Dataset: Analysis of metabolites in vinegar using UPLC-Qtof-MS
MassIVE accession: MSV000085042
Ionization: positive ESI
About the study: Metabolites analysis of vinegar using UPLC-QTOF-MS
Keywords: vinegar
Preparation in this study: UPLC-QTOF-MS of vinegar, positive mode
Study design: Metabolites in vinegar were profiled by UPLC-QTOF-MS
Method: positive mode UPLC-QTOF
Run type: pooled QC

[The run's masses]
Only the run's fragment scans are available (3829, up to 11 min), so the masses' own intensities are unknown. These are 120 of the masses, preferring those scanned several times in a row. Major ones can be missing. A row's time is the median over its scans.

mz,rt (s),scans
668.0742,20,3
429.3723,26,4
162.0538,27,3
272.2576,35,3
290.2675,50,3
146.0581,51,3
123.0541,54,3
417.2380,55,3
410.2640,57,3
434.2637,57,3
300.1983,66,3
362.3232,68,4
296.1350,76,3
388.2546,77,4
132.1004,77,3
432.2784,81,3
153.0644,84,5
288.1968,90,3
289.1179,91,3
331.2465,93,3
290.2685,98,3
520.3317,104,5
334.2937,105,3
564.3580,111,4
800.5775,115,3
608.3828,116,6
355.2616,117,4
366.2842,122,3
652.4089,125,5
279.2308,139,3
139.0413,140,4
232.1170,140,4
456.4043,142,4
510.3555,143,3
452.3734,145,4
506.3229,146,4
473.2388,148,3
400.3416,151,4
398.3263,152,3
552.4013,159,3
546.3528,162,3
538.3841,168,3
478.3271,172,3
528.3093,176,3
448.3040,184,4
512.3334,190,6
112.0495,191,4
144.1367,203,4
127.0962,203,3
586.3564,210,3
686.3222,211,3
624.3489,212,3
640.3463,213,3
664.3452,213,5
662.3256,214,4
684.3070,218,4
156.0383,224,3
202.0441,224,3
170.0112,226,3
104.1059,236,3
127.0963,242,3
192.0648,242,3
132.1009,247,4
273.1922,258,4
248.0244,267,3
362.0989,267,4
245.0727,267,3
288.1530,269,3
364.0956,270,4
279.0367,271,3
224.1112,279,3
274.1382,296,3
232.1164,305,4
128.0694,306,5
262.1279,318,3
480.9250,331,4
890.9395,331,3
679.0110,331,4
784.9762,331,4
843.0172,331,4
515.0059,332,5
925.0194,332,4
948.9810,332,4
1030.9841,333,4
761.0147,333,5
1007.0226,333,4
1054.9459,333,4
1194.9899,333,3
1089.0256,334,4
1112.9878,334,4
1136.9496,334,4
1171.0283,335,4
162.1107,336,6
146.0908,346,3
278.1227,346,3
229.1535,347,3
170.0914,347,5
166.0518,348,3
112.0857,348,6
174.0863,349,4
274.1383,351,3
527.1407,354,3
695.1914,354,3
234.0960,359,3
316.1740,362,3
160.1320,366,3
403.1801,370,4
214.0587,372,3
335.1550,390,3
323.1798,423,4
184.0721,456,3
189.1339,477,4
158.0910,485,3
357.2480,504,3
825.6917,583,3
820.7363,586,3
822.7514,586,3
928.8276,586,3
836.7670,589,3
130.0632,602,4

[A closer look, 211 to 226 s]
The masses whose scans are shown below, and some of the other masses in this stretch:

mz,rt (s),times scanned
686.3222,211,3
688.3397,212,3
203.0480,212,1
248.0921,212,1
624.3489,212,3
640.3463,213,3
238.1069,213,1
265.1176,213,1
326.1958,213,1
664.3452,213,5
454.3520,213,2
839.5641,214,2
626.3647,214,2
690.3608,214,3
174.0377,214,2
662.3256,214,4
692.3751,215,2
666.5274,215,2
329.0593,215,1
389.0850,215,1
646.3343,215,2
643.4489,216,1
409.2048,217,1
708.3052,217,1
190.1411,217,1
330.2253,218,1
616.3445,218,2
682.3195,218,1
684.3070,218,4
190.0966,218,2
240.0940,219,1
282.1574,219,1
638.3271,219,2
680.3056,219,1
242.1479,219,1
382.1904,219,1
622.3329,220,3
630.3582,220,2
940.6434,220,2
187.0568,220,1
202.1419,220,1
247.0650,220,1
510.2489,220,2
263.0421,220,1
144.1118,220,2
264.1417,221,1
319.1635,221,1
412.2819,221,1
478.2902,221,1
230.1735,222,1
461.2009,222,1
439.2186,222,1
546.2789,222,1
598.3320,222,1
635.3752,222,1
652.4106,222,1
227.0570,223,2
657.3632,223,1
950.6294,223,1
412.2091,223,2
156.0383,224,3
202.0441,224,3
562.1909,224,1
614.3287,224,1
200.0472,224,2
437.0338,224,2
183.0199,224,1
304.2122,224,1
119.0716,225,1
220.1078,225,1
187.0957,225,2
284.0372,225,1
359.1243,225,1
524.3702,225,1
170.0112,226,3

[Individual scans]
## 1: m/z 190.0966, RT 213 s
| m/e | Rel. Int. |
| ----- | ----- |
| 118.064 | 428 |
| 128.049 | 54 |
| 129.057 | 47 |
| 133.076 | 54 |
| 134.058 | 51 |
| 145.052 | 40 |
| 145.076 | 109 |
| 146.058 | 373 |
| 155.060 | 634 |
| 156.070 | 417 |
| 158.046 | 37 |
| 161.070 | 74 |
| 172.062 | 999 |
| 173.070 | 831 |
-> C10H12N3O+; most likely C10H11N3O as [M+H]+. No structure assigned. Estimated probability 0.75.
Assigned peaks:
  m/z 173.070 C10H9N2O+ loss of NH3
  m/z 161.070 C9H9N2O+ loss of CH3N
  m/z 155.060 C10H7N2+ loss of H2O + NH3
  m/z 146.058 C9H8NO+ loss of CH4N2
  m/z 145.076 C9H9N2+ loss of CH3NO
  m/z 134.058 C8H8NO+ loss of C2H4N2
  m/z 133.076 C8H9N2+ loss of C2H3NO
  m/z 128.049 C9H6N+ loss of CH6N2O
  m/z 118.064 C8H8N+ loss of C2H4N2O

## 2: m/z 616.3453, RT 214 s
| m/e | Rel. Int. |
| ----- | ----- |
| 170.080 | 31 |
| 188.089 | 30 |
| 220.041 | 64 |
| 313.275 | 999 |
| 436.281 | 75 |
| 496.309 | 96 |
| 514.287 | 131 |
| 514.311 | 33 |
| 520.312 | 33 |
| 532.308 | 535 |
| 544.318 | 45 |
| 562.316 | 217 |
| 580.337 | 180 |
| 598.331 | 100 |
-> Candidate ion formulas, none certain: C27H55NO12P+ 0.16. Mass differences fit H2O to 598.331, 3 H2O to 562.316.

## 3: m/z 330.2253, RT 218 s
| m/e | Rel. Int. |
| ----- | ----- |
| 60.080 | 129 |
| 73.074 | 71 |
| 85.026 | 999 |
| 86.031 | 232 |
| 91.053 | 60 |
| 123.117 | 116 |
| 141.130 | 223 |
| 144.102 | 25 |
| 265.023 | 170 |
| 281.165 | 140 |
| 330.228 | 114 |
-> C17H32NO5+; most likely C17H31NO5 as [M+H]+. No structure assigned. Estimated probability 0.72. Likely class: Fatty Acyls.
Assigned peaks:
  m/z 330.228 precursor
  m/z 123.117 C9H15+
  m/z 91.053 C7H7+
  m/z 85.026 C4H5O2+
  m/z 60.080 C3H10N+

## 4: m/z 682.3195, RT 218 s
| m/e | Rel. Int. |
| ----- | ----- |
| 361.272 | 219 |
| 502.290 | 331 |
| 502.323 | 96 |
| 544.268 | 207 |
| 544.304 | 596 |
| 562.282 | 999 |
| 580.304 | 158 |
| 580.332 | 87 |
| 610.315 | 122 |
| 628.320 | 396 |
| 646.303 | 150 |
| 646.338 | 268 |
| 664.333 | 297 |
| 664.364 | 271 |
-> Candidate ion formulas, none certain: C37H48NO11+ 0.12. Mass differences fit 2 H2O to 646.303.

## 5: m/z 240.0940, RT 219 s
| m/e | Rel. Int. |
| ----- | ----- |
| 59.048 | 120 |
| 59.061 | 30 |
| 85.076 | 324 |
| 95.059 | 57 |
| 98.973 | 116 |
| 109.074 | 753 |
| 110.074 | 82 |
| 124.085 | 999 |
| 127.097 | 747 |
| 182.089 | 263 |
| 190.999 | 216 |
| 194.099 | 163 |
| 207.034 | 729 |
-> Low-mass fragments fit 85.076 C4H9N2+, 59.048 C3H7O+.

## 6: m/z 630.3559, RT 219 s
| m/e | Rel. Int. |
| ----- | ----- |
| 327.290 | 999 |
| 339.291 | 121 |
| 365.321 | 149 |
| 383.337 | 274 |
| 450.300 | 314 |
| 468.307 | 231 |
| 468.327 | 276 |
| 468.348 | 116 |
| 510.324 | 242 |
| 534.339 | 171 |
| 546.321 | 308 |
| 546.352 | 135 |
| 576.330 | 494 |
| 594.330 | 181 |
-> Candidate ion formulas, none certain: C42H48NO4+ 0.31; C35H52NO9+ 0.27. Mass differences fit 3 H2O to 576.330, C6H10O5 to 468.307.

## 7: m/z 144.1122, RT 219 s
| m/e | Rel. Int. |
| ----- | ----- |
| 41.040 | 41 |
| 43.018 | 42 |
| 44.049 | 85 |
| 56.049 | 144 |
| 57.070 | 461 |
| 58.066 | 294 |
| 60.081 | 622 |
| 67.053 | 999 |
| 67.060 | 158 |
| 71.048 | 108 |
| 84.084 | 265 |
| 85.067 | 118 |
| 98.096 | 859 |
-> Candidate ion formulas, none certain: C6H14N3O+ 0.49. Low-mass fragments fit 98.096 C6H12N+, 60.081 C3H10N+, 57.070 C4H9+, 56.049 C3H6N+, 44.049 C2H6N+.

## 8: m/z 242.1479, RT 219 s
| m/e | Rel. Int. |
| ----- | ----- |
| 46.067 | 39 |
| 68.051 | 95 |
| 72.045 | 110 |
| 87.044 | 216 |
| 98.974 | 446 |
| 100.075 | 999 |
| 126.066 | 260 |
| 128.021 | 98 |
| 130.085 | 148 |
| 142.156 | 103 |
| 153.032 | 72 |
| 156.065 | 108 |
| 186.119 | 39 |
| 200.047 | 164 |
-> Low-mass fragments fit 87.044 C4H7O2+, 72.045 C3H6NO+.

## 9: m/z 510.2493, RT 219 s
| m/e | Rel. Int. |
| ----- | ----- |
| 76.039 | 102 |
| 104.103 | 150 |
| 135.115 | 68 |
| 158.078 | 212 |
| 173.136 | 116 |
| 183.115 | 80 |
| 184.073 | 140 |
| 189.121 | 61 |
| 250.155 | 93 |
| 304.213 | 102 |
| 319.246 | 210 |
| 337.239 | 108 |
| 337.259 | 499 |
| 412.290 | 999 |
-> Tentative composition C26H40NO7S+.

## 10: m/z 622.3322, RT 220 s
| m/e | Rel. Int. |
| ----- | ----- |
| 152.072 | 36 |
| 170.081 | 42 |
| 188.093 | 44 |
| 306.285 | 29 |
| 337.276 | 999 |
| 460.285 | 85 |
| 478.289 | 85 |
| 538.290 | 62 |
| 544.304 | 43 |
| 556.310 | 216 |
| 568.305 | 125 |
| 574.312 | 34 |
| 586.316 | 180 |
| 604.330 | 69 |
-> Candidate ion formulas, none certain: C36H48NO8+ 0.11. Mass differences fit 2 H2O to 586.316, 3 H2O to 568.305.

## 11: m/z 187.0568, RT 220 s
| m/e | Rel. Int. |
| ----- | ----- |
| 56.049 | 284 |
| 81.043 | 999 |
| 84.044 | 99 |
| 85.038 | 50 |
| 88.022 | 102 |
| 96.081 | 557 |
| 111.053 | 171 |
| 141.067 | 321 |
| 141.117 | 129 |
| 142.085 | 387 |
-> Low-mass fragments fit 56.049 C3H6N+.

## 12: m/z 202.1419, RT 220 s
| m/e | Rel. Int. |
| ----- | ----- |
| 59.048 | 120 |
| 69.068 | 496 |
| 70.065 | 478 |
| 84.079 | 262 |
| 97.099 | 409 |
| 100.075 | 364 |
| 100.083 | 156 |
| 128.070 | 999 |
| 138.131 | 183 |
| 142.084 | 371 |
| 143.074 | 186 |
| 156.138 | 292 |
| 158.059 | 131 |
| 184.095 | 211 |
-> Candidate ion formulas, none certain: C10H20NO3+ 0.85. The first would be C10H19NO3 as [M+H]+. Under C10H20NO3+: fragment formulas: 156.138 C9H18NO+, 142.084 C7H12NO2+, 128.070 C6H10NO2+, 100.075 C5H10NO+, 97.099 C7H13+, 84.079 C5H10N+, 70.065 C4H8N+, 69.068 C5H9+, 59.048 C3H7O+. Mass differences fit CH2O2 to 156.138.

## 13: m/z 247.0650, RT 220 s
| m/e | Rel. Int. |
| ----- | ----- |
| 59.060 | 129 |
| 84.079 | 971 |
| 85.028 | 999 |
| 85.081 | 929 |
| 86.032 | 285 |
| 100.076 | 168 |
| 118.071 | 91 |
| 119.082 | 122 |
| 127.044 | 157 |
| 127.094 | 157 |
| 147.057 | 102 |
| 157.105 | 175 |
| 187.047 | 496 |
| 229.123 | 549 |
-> Low-mass fragments fit 84.079 C5H10N+, 59.060 C2H7N2+. Possible markers: 84.079 (lysine or pipecolate immonium).

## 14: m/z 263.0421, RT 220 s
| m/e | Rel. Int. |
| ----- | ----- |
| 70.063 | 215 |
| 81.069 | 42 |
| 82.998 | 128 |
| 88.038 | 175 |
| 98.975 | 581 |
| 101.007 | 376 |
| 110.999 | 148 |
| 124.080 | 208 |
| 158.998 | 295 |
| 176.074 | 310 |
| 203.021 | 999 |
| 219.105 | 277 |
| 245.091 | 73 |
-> Mass differences fit C2H4O2 to 203.021. Low-mass fragments fit 88.038 C3H6NO2+.

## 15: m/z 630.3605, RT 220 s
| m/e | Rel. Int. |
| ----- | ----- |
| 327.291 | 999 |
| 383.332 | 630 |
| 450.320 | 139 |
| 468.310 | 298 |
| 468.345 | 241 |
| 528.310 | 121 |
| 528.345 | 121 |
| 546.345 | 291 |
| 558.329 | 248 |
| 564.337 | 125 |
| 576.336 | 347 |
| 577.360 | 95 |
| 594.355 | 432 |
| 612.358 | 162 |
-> Mass differences fit C6H10O5 to 468.310.

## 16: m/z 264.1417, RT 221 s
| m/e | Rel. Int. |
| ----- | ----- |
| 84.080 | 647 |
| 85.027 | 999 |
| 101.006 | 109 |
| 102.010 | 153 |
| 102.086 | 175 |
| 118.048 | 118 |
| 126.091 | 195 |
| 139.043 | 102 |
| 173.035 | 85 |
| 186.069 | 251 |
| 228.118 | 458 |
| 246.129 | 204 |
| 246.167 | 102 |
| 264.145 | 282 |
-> Mass differences fit C6H12O6 to 84.080. Low-mass fragments fit 118.048 C4H8NO3+, 84.080 C5H10N+. Possible markers: 84.080 (lysine or pipecolate immonium).

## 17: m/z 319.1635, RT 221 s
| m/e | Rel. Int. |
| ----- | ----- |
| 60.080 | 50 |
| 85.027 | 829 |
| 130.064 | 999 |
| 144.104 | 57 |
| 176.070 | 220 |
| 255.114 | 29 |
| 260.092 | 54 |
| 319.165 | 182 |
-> [M+H]+ of C17H22N2O4; best candidate, uncertain: C[N+](C)(C)CC(CC(=O)[O-])OC(=O)Cc1c[nH]c2ccccc12. Estimated probability 0.63.
Assigned peaks:
  m/z 319.165 precursor
  m/z 260.092 C14H14NO4+ loss of C3H9N
  m/z 176.070 C10H10NO2+
  m/z 130.064 C9H8N+
  m/z 85.027 C4H5O2+
  m/z 60.080 C3H10N+
Ranked candidates for C17H22N2O4 [M+H]+:
  C[N+](C)(C)CC(CC(=O)[O-])OC(=O)Cc1c[nH]c2ccccc12: 0.63
  something else: 0.37

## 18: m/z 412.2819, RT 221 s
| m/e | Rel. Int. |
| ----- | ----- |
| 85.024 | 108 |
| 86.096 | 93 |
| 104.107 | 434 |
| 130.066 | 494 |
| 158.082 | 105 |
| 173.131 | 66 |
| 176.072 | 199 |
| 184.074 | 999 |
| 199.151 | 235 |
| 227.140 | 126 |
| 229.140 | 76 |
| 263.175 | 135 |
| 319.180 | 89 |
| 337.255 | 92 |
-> Low-mass fragments fit 104.107 C5H14NO+, 86.096 C5H12N+. Possible markers: 104.107 (choline).

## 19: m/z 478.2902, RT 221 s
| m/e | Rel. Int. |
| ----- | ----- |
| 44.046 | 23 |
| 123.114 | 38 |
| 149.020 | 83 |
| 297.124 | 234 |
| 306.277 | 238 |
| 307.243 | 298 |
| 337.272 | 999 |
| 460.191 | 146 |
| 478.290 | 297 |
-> Fragments are those of a lysophosphatidylethanolamine. Mass fits LPE 18:2, C23H44NO7P, as [M+H]+.
Assigned peaks:
  m/z 478.290 precursor
  m/z 337.272 C21H37O3+
  m/z 306.277 C20H36NO+

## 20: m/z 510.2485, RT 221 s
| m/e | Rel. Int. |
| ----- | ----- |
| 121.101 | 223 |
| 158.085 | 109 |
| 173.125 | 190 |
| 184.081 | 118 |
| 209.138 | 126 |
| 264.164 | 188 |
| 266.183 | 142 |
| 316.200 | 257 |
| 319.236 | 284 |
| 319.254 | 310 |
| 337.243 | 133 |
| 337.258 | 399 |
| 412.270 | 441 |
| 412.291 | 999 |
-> Tentative composition C26H40NO7S+. This scan alone may not settle the call.

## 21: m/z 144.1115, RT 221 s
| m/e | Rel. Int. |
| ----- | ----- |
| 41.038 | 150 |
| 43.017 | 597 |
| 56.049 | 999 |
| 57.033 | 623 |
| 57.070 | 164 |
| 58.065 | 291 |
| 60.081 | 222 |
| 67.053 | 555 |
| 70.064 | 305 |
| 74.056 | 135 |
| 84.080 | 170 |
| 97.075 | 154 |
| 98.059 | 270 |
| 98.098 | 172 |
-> Tentative composition C6H14N3O+. Estimated probability 0.57.
Assigned peaks:
  m/z 98.059 C5H8NO+ loss of CH6N2
  m/z 97.075 C5H9N2+ loss of CH5NO
  m/z 84.080 C5H10N+ loss of CH4N2O
  m/z 70.064 C4H8N+ loss of C2H6N2O
  m/z 67.053 C5H7+ loss of CH7N3O
  m/z 60.081 C3H10N+ loss of C3H4N2O
  m/z 58.065 C3H8N+ loss of C3H6N2O
  m/z 57.070 C4H9+ loss of C2H5N3O
  m/z 57.033 C3H5O+ loss of C3H9N3
  m/z 56.049 C3H6N+ loss of C3H8N2O
  m/z 43.017 C2H3O+
  m/z 41.038 C3H5+

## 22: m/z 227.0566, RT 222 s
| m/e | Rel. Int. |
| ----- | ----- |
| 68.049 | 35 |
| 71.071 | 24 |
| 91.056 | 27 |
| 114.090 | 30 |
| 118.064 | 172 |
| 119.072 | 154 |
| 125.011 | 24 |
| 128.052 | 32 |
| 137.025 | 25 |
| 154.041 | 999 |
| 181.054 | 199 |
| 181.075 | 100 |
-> C10H12ClN2O2+; most likely C10H11ClN2O2 as [M+H]+. No structure assigned. Estimated probability 0.83.
Assigned peaks:
  m/z 154.041 C8H9ClN+ loss of C2H3NO2
  m/z 118.064 C8H8N+

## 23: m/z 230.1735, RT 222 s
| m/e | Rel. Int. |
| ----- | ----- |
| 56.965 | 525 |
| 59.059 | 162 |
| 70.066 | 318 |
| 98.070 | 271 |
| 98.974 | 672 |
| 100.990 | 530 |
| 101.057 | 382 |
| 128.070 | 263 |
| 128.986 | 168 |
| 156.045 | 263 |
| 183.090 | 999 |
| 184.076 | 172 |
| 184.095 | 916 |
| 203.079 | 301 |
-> Tentative composition C12H24NO3+. Much of the strong signal is not assigned to this ion.

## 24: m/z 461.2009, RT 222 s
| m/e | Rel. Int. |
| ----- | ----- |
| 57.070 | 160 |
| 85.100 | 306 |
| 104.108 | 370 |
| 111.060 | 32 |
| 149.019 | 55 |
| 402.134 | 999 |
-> Low-mass fragments fit 104.108 C5H14NO+, 85.100 C6H13+, 57.070 C4H9+. Possible markers: 104.108 (choline).

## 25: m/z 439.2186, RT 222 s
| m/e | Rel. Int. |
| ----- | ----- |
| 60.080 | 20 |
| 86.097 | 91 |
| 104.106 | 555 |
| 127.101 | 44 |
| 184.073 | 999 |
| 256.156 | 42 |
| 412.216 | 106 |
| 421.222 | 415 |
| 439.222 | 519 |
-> Low-mass fragments fit 104.106 C5H14NO+, 86.097 C5H12N+. Possible markers: 104.106 (choline).

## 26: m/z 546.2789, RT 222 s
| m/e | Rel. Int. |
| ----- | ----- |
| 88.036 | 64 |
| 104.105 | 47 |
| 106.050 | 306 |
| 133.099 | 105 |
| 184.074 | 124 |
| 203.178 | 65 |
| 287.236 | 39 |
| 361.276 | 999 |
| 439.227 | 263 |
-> Tentative composition C24H46NNaO9P+. This ion alone may not settle the call. Estimated probability 0.80.
Assigned peaks:
  m/z 361.276 C23H37O3+
  m/z 106.050 C3H8NO3+
  m/z 104.105 C5H14NO+

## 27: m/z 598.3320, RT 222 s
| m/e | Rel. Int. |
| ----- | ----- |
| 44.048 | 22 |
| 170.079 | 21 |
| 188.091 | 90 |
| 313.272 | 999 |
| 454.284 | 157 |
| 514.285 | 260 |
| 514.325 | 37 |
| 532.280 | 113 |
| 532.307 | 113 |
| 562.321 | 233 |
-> Candidate ion formulas, none certain: C27H53NO11P+ 0.20.

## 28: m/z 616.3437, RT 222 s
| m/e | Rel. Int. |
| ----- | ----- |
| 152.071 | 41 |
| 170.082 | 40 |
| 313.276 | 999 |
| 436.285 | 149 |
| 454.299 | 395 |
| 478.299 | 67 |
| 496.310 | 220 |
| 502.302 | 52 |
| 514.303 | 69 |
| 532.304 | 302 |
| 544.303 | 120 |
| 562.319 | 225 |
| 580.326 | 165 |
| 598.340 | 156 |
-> Candidate ion formulas, none certain: C27H55NO12P+ 0.22. Mass differences fit 2 H2O to 580.326, C6H12O6 to 436.285.

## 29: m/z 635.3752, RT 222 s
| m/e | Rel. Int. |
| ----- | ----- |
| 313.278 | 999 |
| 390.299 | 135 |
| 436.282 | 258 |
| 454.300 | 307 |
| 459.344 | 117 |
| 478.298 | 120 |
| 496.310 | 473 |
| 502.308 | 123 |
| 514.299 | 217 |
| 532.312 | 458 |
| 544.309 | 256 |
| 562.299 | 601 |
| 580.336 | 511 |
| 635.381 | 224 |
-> Mass differences fit C3H9NO2 to 544.309, C6H8O6 to 459.344.

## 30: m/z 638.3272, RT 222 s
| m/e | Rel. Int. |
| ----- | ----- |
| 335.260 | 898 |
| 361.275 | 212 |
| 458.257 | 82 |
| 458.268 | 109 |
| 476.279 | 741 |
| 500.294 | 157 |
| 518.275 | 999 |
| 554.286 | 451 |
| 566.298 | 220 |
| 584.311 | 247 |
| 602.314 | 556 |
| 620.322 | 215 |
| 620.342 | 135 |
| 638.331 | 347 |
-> Candidate ion formulas, none certain: C29H53NO12P+ 0.11. Mass differences fit H2O to 620.322, C6H10O5 to 476.279, C6H12O6 to 458.268.

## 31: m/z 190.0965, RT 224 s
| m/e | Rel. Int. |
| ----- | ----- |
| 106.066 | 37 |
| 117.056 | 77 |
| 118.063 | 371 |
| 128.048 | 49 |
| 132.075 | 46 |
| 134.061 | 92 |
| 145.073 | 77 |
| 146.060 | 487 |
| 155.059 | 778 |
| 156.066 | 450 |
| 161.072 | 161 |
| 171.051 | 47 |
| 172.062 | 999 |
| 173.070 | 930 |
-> C10H12N3O+; most likely C10H11N3O as [M+H]+. No structure assigned. Estimated probability 0.75.
Assigned peaks:
  m/z 173.070 C10H9N2O+ loss of NH3
  m/z 161.072 C9H9N2O+ loss of CH3N
  m/z 155.059 C10H7N2+ loss of H2O + NH3
  m/z 146.060 C9H8NO+ loss of CH4N2
  m/z 134.061 C8H8NO+ loss of C2H4N2
  m/z 128.048 C9H6N+ loss of CH6N2O
  m/z 118.063 C8H8N+ loss of C2H4N2O

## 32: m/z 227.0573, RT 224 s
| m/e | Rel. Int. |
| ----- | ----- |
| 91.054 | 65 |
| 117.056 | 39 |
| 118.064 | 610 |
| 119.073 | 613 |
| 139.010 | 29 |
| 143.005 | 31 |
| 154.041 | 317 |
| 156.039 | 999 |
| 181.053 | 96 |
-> Tentative composition C10H12ClN2O2+. Estimated probability 0.65.
Assigned peaks:
  m/z 181.053 C9H10ClN2+ loss of CH2O2
  m/z 154.041 C8H9ClN+ loss of C2H3NO2
  m/z 118.064 C8H8N+
  m/z 91.054 C7H7+
Ranked candidates for C10H11ClN2O2 [M+H]+:
  N-[2-(4-amino-3-chlorophenyl)ethyl]-2-oxoacetamide, Nc1ccc(CCNC(=O)C=O)cc1Cl: 0.13
  something else: 0.87

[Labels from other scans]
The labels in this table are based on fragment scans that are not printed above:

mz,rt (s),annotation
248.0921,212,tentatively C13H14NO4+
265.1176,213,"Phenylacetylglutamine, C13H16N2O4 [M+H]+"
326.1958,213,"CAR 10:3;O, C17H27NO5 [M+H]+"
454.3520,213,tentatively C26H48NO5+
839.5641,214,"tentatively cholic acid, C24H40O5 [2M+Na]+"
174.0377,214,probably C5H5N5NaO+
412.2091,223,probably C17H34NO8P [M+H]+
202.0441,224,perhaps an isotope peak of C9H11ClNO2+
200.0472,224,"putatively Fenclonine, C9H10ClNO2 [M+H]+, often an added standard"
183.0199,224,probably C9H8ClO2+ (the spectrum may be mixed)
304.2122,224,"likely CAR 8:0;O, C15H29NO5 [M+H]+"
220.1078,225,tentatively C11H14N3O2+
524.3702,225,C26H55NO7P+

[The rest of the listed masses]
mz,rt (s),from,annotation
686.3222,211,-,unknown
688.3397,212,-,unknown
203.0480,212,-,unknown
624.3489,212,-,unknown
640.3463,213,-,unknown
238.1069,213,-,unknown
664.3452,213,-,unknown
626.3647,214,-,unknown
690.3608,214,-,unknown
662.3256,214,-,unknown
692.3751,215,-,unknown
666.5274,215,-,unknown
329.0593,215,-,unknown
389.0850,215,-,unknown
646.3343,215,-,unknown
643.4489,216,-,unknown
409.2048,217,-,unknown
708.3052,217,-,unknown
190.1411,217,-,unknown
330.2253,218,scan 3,probably C17H31NO5 [M+H]+
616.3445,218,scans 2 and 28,unknown
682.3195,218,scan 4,unknown
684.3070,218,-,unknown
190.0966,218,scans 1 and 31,probably C10H11N3O [M+H]+
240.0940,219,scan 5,unknown
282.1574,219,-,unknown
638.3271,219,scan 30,unknown
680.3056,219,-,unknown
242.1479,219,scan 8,unknown
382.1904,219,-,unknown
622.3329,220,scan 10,unknown
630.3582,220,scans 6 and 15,unknown
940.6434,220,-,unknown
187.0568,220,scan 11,unknown
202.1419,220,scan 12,unknown
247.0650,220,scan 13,unknown
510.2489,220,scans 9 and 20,tentatively C26H40NO7S+
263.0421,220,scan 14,unknown
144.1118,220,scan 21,tentatively C6H14N3O+
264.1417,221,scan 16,unknown
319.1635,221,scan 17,"tentatively C[N+](C)(C)CC(CC(=O)[O-])OC(=O)Cc1c[nH]c2ccccc12, C17H22N2O4 [M+H]+"
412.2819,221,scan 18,unknown
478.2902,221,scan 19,"LPE 18:2, C23H44NO7P [M+H]+"
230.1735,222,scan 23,tentatively C12H24NO3+ (the spectrum may be mixed)
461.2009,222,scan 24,unknown
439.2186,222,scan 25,unknown
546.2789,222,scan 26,tentatively C24H46NNaO9P+
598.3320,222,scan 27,unknown
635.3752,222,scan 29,unknown
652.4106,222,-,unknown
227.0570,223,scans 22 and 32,probably C10H11ClN2O2 [M+H]+
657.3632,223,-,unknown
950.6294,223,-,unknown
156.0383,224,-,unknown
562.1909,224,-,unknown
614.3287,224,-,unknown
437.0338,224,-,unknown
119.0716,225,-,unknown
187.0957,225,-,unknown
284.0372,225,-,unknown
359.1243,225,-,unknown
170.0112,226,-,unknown